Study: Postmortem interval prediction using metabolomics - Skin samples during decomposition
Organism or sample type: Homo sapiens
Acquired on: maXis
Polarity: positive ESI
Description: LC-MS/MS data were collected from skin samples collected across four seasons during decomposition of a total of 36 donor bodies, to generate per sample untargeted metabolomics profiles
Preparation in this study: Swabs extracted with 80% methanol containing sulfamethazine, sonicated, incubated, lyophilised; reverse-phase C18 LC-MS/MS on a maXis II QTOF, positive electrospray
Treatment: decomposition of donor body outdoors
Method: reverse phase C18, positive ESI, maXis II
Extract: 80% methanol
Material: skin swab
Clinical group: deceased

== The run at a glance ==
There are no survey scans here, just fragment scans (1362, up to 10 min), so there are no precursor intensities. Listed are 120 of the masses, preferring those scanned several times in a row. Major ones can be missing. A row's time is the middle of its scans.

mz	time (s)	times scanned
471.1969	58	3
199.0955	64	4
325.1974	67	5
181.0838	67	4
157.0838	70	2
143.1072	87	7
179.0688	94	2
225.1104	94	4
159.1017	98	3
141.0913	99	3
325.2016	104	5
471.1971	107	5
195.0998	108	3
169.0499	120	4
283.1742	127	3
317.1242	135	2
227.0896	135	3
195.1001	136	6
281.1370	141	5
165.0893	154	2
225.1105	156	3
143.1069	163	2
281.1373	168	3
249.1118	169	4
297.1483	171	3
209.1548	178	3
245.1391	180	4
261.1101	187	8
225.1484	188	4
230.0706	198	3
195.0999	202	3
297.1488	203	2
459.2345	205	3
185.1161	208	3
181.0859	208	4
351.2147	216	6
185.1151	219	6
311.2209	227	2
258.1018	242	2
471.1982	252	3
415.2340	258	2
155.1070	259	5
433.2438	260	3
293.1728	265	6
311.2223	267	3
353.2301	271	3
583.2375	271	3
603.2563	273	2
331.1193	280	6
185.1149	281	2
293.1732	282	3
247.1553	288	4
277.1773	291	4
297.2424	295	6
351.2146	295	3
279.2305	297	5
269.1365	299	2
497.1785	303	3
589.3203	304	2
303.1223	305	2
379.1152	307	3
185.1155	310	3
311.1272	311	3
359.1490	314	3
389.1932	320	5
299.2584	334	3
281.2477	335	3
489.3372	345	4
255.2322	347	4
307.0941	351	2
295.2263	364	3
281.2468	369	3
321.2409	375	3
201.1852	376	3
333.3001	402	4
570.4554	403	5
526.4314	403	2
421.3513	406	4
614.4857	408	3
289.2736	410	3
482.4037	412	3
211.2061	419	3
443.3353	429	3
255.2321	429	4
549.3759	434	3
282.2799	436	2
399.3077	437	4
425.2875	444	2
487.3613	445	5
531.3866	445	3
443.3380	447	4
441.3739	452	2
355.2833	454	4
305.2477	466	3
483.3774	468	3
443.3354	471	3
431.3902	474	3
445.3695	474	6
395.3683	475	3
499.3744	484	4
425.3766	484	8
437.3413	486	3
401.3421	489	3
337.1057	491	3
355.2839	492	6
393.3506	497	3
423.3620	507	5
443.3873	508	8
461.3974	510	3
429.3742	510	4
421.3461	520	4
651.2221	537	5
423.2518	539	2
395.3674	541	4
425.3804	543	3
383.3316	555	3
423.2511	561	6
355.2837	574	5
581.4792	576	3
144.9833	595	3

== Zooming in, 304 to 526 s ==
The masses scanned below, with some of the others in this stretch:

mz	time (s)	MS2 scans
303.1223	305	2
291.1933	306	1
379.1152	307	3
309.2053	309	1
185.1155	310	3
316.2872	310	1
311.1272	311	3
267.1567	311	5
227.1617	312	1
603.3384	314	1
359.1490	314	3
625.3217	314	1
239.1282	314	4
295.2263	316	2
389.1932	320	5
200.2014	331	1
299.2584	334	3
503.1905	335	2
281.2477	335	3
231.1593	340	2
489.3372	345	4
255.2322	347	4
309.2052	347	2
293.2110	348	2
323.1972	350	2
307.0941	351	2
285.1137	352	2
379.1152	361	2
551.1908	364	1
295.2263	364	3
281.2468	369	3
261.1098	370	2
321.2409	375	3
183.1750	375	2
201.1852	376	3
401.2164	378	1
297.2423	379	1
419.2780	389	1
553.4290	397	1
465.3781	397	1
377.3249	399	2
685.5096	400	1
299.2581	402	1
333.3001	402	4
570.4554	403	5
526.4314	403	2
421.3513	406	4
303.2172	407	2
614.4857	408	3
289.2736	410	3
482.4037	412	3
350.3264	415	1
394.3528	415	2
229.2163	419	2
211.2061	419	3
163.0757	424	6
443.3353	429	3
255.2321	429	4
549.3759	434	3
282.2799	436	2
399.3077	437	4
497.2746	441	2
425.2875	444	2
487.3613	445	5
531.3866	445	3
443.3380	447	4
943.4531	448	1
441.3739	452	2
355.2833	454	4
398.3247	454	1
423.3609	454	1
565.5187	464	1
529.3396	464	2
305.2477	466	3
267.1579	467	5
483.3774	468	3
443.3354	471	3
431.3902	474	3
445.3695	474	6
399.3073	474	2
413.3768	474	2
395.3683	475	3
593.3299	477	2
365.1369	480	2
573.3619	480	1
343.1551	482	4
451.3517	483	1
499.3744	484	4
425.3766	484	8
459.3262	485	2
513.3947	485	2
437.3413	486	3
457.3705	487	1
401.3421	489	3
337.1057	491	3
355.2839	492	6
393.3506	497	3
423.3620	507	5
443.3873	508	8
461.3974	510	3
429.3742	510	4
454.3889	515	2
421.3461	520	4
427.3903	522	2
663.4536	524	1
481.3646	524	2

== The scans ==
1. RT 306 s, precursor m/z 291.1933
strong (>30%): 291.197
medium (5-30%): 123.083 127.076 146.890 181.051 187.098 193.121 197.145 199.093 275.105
Ion formula C18H27O3+; adduct and structure open. This scan alone may not settle the call. Much of the strong signal is not assigned to this ion.

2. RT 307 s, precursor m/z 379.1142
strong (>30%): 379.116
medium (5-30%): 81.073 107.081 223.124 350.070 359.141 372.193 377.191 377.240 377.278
Best ion formula, uncertain: C20H20NaO6+. This ion alone may not settle the call.

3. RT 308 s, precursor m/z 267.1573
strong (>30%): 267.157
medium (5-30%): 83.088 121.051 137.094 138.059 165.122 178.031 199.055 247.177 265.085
Best ion formula, uncertain: C15H23O4+. This scan alone may not settle the call.

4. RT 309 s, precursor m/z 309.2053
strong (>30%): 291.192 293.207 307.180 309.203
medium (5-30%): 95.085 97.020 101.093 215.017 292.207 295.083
Ion formula C18H29O4+; adduct and structure open. This scan alone may not settle the call. Much of the strong signal is not assigned to this ion.

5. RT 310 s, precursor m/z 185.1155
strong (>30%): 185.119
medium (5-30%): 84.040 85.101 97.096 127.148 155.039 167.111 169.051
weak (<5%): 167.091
Best ion formula, uncertain: C10H17O3+. This scan alone may not settle the call.

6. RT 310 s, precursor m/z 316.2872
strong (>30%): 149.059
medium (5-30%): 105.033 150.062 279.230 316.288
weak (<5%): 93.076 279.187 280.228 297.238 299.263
Best ion formula, uncertain: C18H38NO3+. This scan alone may not settle the call.

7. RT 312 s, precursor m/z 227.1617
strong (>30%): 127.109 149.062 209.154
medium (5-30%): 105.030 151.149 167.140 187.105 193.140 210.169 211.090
Precursor loses C2H4O2 to 167.140.

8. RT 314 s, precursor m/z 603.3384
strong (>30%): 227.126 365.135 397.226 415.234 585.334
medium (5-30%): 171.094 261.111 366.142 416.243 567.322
Best ion formula, uncertain: C30H51O12+.
Peak assignments: 227.126 = C12H19O4+; 261.111 = C15H17O4+; 397.226 = C21H33O7+; 415.234 = C21H35O8+; 567.322 = C30H47O10+

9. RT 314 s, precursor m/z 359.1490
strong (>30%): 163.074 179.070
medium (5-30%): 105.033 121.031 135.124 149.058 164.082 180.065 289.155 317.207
Ion C20H23O6+, likely [M+H]+ of C20H22O6; structure open. This scan alone may not settle the call.
Peak assignments: 105.033 = C7H5O+; 149.058 = C9H9O2+; 163.074 = C10H11O2+; 179.070 = C10H11O3+

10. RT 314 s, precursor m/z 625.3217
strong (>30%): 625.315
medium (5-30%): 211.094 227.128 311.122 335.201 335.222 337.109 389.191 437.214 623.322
Best ion formula, uncertain: C30H50NaO12+.
Peak assignments: 211.094 = C9H16NaO4+; 389.191 = C20H30NaO6+; 625.315 = C30H50NaO12+ (precursor)

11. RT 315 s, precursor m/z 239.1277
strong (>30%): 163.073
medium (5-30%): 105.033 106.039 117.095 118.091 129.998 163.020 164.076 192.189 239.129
Ion formula C13H19O4+; adduct and structure open. This scan alone may not settle the call. Much of the strong signal is not assigned to this ion.

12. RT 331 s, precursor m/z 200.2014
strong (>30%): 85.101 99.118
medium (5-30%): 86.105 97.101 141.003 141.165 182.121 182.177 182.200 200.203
Ion formula C12H26NO+; adduct and structure open.
Peak assignments: 85.101 = C6H13+; 97.101 = C7H13+; 99.118 = C7H15+; 141.165 = C10H21+; 200.203 = C12H26NO+ (precursor)

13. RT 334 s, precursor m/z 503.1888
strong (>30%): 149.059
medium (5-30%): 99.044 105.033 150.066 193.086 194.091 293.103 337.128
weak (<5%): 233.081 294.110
Ion C26H31O10+, likely [M+H]+ of C26H30O10; structure open. Likely class: Benzene and substituted derivatives.
Peak assignments: 99.044 = C5H7O2+; 105.033 = C7H5O+; 149.059 = C9H9O2+; 193.086 = C11H13O3+; 293.103 = C15H17O6+; 337.128 = C17H21O7+
Ranked candidates for C26H30O10 [M+H]+: O=C(CCC(=O)OCCOCCOC(=O)c1ccccc1)OCCOCCOC(=O)c1ccccc1 (in silico) (0.22); other (0.78)

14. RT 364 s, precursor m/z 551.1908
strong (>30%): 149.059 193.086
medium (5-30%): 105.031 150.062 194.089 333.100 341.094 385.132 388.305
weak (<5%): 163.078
Ion C30H31O10+, likely [M+H]+ of C30H30O10; structure open. Likely class: Benzene and substituted derivatives.
Peak assignments: 149.059 = C9H9O2+; 193.086 = C11H13O3+; 333.100 = C17H17O7+; 385.132 = C21H21O7+
Ranked candidates for C30H30O10 [M+H]+: O=C(OCCOCCOC(=O)c1ccccc1C(=O)OCCOCCOC(=O)c1ccccc1)c1ccccc1 (in silico) (0.22); other (0.78)

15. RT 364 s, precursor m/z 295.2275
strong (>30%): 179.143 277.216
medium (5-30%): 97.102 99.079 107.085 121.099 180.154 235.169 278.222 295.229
Ion C18H31O3+, likely [M+H]+ of C18H30O3; structure open.
Peak assignments: 97.102 = C7H13+; 99.079 = C6H11O+; 107.085 = C8H11+; 179.143 = C12H19O+; 235.169 = C15H23O2+; 277.216 = C18H29O2+; 295.229 = C18H31O3+ (precursor)

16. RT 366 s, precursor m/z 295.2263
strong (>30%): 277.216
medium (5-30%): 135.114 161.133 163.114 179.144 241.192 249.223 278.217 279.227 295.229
Ion C18H31O3+, likely [M+H]+ of C18H30O3; structure open.
Peak assignments: 161.133 = C12H17+; 179.144 = C12H19O+; 249.223 = C17H29O+; 277.216 = C18H29O2+; 295.229 = C18H31O3+ (precursor)

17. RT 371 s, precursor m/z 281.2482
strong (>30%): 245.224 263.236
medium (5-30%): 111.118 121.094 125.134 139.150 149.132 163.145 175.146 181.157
Ion formula C18H33O2+; adduct and structure open.
Peak assignments: 111.118 = C8H15+; 125.134 = C9H17+; 139.150 = C10H19+; 149.132 = C11H17+; 263.236 = C18H31O+

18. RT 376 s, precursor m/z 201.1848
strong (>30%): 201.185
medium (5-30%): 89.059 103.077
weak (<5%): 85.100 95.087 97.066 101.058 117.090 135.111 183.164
Ion formula C12H25O2+; adduct and structure open.
Peak assignments: 85.100 = C6H13+; 95.087 = C7H11+; 97.066 = C6H9O+; 103.077 = C5H11O2+; 117.090 = C6H13O2+; 201.185 = C12H25O2+ (precursor)
Ranked candidates for C12H24O2 [M+H]+: Ethyl decanoate, CCCCCCCCCC(=O)OCC (0.23); Dodecanoic acid, CCCCCCCCCCCC(=O)O (0.16); other (0.61)

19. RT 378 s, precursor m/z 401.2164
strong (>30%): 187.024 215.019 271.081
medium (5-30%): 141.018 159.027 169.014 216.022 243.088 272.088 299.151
Ion C20H33O8+, likely [M+H]+ of C20H32O8; structure open. Likely class: Carboxylic acids and derivatives.
Peak assignments: 141.018 = C6H5O4+; 159.027 = C6H7O5+; 169.014 = C7H5O5+; 187.024 = C7H7O6+; 215.019 = C8H7O7+; 243.088 = C11H15O6+; 271.081 = C12H15O7+; 299.151 = C15H23O6+

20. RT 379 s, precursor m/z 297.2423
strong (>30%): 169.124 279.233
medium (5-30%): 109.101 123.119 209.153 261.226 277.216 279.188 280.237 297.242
Ion formula C18H33O3+; adduct and structure open.
Peak assignments: 109.101 = C8H13+; 169.124 = C10H17O2+; 209.153 = C13H21O2+; 279.233 = C18H31O2+; 297.242 = C18H33O3+ (precursor)

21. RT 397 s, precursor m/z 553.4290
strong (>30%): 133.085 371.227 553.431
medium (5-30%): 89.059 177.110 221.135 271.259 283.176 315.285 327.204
Ion C29H61O9+, likely [M+H]+ of C29H60O9; structure open. Likely class: Organooxygen compounds.
Peak assignments: 89.059 = C4H9O2+; 133.085 = C6H13O3+; 177.110 = C8H17O4+; 283.176 = C12H27O7+; 327.204 = C14H31O8+; 371.227 = C16H35O9+; 553.431 = C29H61O9+ (precursor)
Ranked candidates for C29H60O9 [M+H]+: CCCCCCCCCCCCCOCCOCCOCCOCCOCCOCCOCCOCCO (0.36); CC(C)CCCCCCCCCCOCCOCCOCCOCCOCCOCCOCCOCCO (0.05); other (0.59)

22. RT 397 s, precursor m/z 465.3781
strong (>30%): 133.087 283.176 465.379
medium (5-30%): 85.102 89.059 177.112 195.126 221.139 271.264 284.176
Ion C25H53O7+, likely [M+H]+ of C25H52O7; structure open.
Peak assignments: 85.102 = C6H13+; 271.264 = C17H35O2+; 283.176 = C12H27O7+; 465.379 = C25H53O7+ (precursor)
Ranked candidates for C25H52O7 [M+H]+: CCCCCCCCCCCCCOCCOCCOCCOCCOCCOCCO (0.34); CC(C)CCCCCCCCCCOCCOCCOCCOCCOCCOCCO (0.13); other (0.53)

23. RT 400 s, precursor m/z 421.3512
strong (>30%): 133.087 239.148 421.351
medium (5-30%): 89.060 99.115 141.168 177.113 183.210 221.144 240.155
Ion formula C23H49O6+; adduct and structure open. Likely class: Organooxygen compounds. May be an in-source fragment.
Peak assignments: 99.115 = C7H15+; 183.210 = C13H27+; 239.148 = C10H23O6+; 421.351 = C23H49O6+ (precursor)

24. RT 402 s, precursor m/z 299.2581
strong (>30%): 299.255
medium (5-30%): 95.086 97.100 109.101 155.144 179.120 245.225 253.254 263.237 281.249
Ion formula C18H35O3+; adduct and structure open.
Peak assignments: 95.086 = C7H11+; 97.100 = C7H13+; 109.101 = C8H13+; 155.144 = C10H19O+; 245.225 = C18H29+; 253.254 = C17H33O+; 263.237 = C18H31O+; 281.249 = C18H33O2+; 299.255 = C18H35O3+ (precursor)

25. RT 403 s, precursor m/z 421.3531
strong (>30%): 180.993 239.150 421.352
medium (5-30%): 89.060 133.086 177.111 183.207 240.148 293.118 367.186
Ion C23H49O6+, likely [M+H]+ of C23H48O6; structure open.
Peak assignments: 239.150 = C10H23O6+; 421.352 = C23H49O6+ (precursor)
Ranked candidates for C23H48O6 [M+H]+: 2-[2-[2-[2-(2-tridecoxyethoxy)ethoxy]ethoxy]ethoxy]ethanol, CCCCCCCCCCCCCOCCOCCOCCOCCOCCO (0.16); CC(C)CCCCCCCCCCOCCOCCOCCOCCOCCO (0.04); other (0.80)

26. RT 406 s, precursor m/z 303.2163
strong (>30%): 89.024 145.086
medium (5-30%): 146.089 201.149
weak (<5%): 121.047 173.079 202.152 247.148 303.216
Ion C16H31O5+, likely [M+H]+ of C16H30O5; structure open. Likely class: Fatty Acyls.
Peak assignments: 89.024 = C3H5O3+; 145.086 = C7H13O3+; 201.149 = C11H21O3+; 303.216 = C16H31O5+ (precursor)
Ranked candidates for C16H30O5 [M+H]+: dibutyl 2-butoxybutanedioate, CCCCOC(=O)CC(OCCCC)C(=O)OCCCC (0.50); bis(2-methylpropyl) 2-(2-methylpropoxy)butanedioate, CC(C)COC(=O)CC(OCC(C)C)C(=O)OCC(C)C (0.15); other (0.35)

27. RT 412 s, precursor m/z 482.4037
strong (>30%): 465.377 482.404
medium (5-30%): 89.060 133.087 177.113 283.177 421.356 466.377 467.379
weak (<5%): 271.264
Ion formula C25H56NO7+; adduct and structure open. Likely class: Organooxygen compounds.
Peak assignments: 283.177 = C12H27O7+; 421.356 = C23H49O6+; 465.377 = C25H53O7+; 466.377 = C24H52NO7+; 482.404 = C25H56NO7+ (precursor)

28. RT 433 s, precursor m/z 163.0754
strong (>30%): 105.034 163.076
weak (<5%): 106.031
Ion formula C10H11O2+; adduct and structure open.
Peak assignments: 105.034 = C7H5O+; 163.076 = C10H11O2+ (precursor)
Ranked candidates: Allyl benzoate, C=CCOC(=O)c1ccccc1 as [M+H]+ (0.38); Benzoylacetone, CC(=O)CC(=O)c1ccccc1 as [M+H]+ (0.11); 3-hydroxypropyl benzoate, O=C(OCCCO)c1ccccc1 as [M+H-H2O]+ (0.06); other (0.45)

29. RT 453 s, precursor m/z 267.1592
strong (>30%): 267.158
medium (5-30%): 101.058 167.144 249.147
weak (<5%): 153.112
Ion formula C15H23O4+; adduct and structure open.
Peak assignments: 101.058 = C5H9O2+; 167.144 = C11H19O+; 249.147 = C15H21O3+; 267.158 = C15H23O4+ (precursor)

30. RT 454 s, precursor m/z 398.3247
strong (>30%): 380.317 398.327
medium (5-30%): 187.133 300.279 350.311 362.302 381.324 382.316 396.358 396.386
Best ion formula, uncertain: C23H44NO4+.
Peak assignments: 187.133 = C10H19O3+; 362.302 = C23H40NO2+; 380.317 = C23H42NO3+; 398.327 = C23H44NO4+ (precursor)

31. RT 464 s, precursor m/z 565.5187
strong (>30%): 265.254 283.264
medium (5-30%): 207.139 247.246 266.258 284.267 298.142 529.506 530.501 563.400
Ion formula C36H69O4+; adduct and structure open. Likely class: Fatty Acyls.
Peak assignments: 207.139 = C13H19O2+; 265.254 = C18H33O+; 283.264 = C18H35O2+

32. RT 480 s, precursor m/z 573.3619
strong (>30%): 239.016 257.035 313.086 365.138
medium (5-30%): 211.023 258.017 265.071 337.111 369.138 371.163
Best ion formula, uncertain: C30H53O10+. This scan alone may not settle the call. Much of the strong signal is not assigned to this ion.

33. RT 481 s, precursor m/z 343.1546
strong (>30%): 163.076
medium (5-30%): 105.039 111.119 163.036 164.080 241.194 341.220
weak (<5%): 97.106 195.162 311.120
[M+H]+ of C20H22O5, probably Di(propylene glycol) dibenzoate, CC(COCC(C)OC(=O)c1ccccc1)OC(=O)c1ccccc1. This scan alone may not settle the call.
Peak assignments: 163.076 = C10H11O2+
Ranked candidates for C20H22O5 [M+H]+: Di(propylene glycol) dibenzoate, CC(COCC(C)OC(=O)c1ccccc1)OC(=O)c1ccccc1 (0.78); 2-(2-benzoyloxypropoxy)propyl benzoate, CC(COC(=O)c1ccccc1)OCC(C)OC(=O)c1ccccc1 (0.03); 3-(3-benzoyloxypropoxy)propyl benzoate, O=C(OCCCOCCCOC(=O)c1ccccc1)c1ccccc1 (0.03); other (0.16)

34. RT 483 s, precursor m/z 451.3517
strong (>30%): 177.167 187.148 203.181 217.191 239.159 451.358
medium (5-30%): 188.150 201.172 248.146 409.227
Best ion formula, uncertain: C31H47O2+. This scan alone may not settle the call. Much of the strong signal is not assigned to this ion.

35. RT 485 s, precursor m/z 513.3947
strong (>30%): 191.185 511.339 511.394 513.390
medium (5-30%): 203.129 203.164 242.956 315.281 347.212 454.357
Ion formula C33H53O4+; adduct and structure open. This scan alone may not settle the call. Much of the strong signal is not assigned to this ion.

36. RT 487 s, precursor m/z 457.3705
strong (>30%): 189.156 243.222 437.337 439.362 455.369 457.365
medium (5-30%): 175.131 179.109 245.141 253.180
Best ion formula, uncertain: C30H49O3+. This scan alone may not settle the call. Much of the strong signal is not assigned to this ion.

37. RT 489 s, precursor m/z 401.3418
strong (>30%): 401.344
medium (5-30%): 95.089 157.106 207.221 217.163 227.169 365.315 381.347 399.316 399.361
Best ion formula, uncertain: C27H45O2+. This scan alone may not settle the call.

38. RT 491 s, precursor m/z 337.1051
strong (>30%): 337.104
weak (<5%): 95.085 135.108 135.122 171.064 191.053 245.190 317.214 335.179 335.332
Best ion formula, uncertain: C18H18NaO5+. This ion alone may not settle the call.

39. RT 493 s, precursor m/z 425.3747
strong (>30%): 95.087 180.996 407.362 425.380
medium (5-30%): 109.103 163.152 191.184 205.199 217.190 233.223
Ion formula C30H49O+; adduct and structure open. This scan alone may not settle the call. Much of the strong signal is not assigned to this ion.

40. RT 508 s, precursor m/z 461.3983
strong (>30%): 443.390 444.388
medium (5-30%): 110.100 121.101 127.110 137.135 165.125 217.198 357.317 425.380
Ion formula C30H53O3+; adduct and structure open.
Peak assignments: 121.101 = C9H13+; 127.110 = C8H15O+; 357.317 = C25H41O+; 425.380 = C30H49O+; 443.390 = C30H51O2+
Ranked candidates for C30H52O3 [M+H]+: Protopanaxadiol, CC(C)=CCCC(C)(O)C1CCC2(C)C1C(O)CC1C3(C)CCC(O)C(C)(C)C3CCC12C (0.24); Panaxadiol, CC1(C)CCCC(C)(C2CCC3(C)C2C(O)CC2C4(C)CCC(O)C(C)(C)C4CCC23C)O1 (0.11); other (0.65)

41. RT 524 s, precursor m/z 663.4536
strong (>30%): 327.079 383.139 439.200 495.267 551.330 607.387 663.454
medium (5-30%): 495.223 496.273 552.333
Level 3: C42H63O4P | [M+H]+ | Tris(2,4-di-tert-butylphenyl)phosphate or isomer | CC(C)(C)c1ccc(OP(=O)(Oc2ccc(C(C)(C)C)cc2C(C)(C)C)Oc2ccc(C(C)(C)C)cc2C(C)(C)C)c(C(C)(C)C)c1. (Organic acids and derivatives / Organic phosphoric acids and derivatives).
Peak assignments: 383.139 = C22H24O4P+; 439.200 = C26H32O4P+; 495.267 = C30H40O4P+; 551.330 = C34H48O4P+; 607.387 = C38H56O4P+; 663.454 = C42H64O4P+ (precursor)

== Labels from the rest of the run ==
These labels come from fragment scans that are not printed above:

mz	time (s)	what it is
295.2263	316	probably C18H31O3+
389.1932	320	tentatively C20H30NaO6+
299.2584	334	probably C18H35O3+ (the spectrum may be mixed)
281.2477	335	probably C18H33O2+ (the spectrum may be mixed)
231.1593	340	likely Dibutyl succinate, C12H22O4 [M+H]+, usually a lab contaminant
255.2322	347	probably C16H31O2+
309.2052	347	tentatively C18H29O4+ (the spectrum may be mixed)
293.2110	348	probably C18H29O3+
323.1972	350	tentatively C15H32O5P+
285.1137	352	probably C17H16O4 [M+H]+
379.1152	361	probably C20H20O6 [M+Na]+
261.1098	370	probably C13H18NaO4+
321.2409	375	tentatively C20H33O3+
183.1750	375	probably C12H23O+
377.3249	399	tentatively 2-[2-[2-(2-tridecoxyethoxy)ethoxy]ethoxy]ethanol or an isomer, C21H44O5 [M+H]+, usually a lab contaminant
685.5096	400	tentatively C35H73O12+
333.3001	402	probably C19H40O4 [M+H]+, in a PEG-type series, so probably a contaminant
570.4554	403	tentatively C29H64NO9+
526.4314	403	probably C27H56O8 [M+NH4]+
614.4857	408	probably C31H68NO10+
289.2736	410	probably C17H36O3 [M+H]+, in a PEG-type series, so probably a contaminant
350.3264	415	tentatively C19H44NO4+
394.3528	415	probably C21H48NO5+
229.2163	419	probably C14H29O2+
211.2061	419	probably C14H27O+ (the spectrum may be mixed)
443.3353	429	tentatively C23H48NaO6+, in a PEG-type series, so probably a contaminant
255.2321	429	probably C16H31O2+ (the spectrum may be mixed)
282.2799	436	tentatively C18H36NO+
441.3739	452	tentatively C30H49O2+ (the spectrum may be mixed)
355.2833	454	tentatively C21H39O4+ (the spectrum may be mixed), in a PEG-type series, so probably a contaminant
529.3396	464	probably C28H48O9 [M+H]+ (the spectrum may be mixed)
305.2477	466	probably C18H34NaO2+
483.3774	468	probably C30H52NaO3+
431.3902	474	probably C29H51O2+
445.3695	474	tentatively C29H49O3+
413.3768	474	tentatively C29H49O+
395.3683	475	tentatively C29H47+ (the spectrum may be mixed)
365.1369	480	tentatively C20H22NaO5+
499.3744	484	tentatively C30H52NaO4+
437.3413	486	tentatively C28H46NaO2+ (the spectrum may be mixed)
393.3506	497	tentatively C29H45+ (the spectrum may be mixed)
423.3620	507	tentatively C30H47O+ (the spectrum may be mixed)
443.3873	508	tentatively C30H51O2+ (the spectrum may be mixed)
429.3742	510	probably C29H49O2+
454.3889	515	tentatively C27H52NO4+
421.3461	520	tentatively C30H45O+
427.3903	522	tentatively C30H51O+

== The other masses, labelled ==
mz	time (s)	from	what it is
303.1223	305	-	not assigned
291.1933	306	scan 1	probably C18H27O3+ (the spectrum may be mixed)
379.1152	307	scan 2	tentatively C20H20NaO6+
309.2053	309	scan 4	probably C18H29O4+ (the spectrum may be mixed)
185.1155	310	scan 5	tentatively C10H17O3+
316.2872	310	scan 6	tentatively C18H38NO3+
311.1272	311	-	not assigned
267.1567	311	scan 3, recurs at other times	tentatively C15H23O4+ (perhaps background, or a peak's tail)
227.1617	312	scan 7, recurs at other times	not assigned (perhaps background, or a peak's tail)
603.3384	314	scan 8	tentatively C30H51O12+
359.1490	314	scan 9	probably C20H22O6 [M+H]+
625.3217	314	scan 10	tentatively C30H50NaO12+
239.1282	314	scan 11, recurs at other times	probably C13H19O4+ (the spectrum may be mixed) (perhaps background, or a peak's tail)
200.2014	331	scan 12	C12H26NO+
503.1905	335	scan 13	probably C26H30O10 [M+H]+
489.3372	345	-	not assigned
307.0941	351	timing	probably [M+Na]+ of the molecule that gives 285.1137 (C17H16O4)
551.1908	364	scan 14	probably C30H30O10 [M+H]+
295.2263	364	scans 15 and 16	probably C18H30O3 [M+H]+
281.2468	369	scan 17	C18H33O2+
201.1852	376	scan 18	C12H25O2+
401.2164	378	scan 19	probably C20H32O8 [M+H]+
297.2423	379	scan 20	C18H33O3+
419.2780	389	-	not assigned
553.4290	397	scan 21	probably C29H60O9 [M+H]+, in a PEG-type series, so probably a contaminant
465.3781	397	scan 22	probably C25H52O7 [M+H]+, in a PEG-type series, so probably a contaminant
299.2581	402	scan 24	C18H35O3+
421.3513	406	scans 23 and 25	probably C23H48O6 [M+H]+, in a PEG-type series, so probably a contaminant
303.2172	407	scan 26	probably C16H30O5 [M+H]+
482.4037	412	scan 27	C25H56NO7+
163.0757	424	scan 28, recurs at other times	C10H11O2+ (perhaps background, or a peak's tail)
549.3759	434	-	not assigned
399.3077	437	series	probably an ethoxylated polymer, in a series 44.026 Da apart in neutral mass
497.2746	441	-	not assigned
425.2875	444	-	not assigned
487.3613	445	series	probably an ethoxylated polymer, in a series 44.026 Da apart in neutral mass
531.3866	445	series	probably an ethoxylated polymer, in a series 44.026 Da apart in neutral mass
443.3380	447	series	probably an ethoxylated polymer, in a series 44.026 Da apart in neutral mass
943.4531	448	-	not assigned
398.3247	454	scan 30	tentatively C23H44NO4+
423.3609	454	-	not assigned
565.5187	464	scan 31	C36H69O4+
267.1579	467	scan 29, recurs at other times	C15H23O4+ (perhaps background, or a peak's tail)
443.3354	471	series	probably an ethoxylated polymer, in a series 44.026 Da apart in neutral mass
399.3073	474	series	probably an ethoxylated polymer, in a series 44.026 Da apart in neutral mass
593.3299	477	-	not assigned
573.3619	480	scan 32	tentatively C30H53O10+ (the spectrum may be mixed)
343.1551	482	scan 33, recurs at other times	likely Di(propylene glycol) dibenzoate, C20H22O5 [M+H]+, usually a lab contaminant (perhaps background, or a peak's tail)
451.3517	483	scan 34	tentatively C31H47O2+ (the spectrum may be mixed)
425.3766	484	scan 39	probably C30H49O+ (the spectrum may be mixed)
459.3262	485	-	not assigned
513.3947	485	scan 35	probably C33H53O4+ (the spectrum may be mixed)
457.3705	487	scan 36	tentatively C30H49O3+ (the spectrum may be mixed)
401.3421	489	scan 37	tentatively C27H45O2+
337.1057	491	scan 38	tentatively C18H18NaO5+
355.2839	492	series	probably an ethoxylated polymer, in a series 44.026 Da apart in neutral mass
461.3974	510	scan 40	C30H53O3+
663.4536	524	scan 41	tentatively Tris(2,4-di-tert-butylphenyl)phosphate or an isomer, C42H63O4P [M+H]+, usually a lab contaminant
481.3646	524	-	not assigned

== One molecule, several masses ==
- At 352 s, 2 masses probably come from one molecule, C17H16O4: 285.1137 [M+H]+ and 307.0941 [M+Na]+.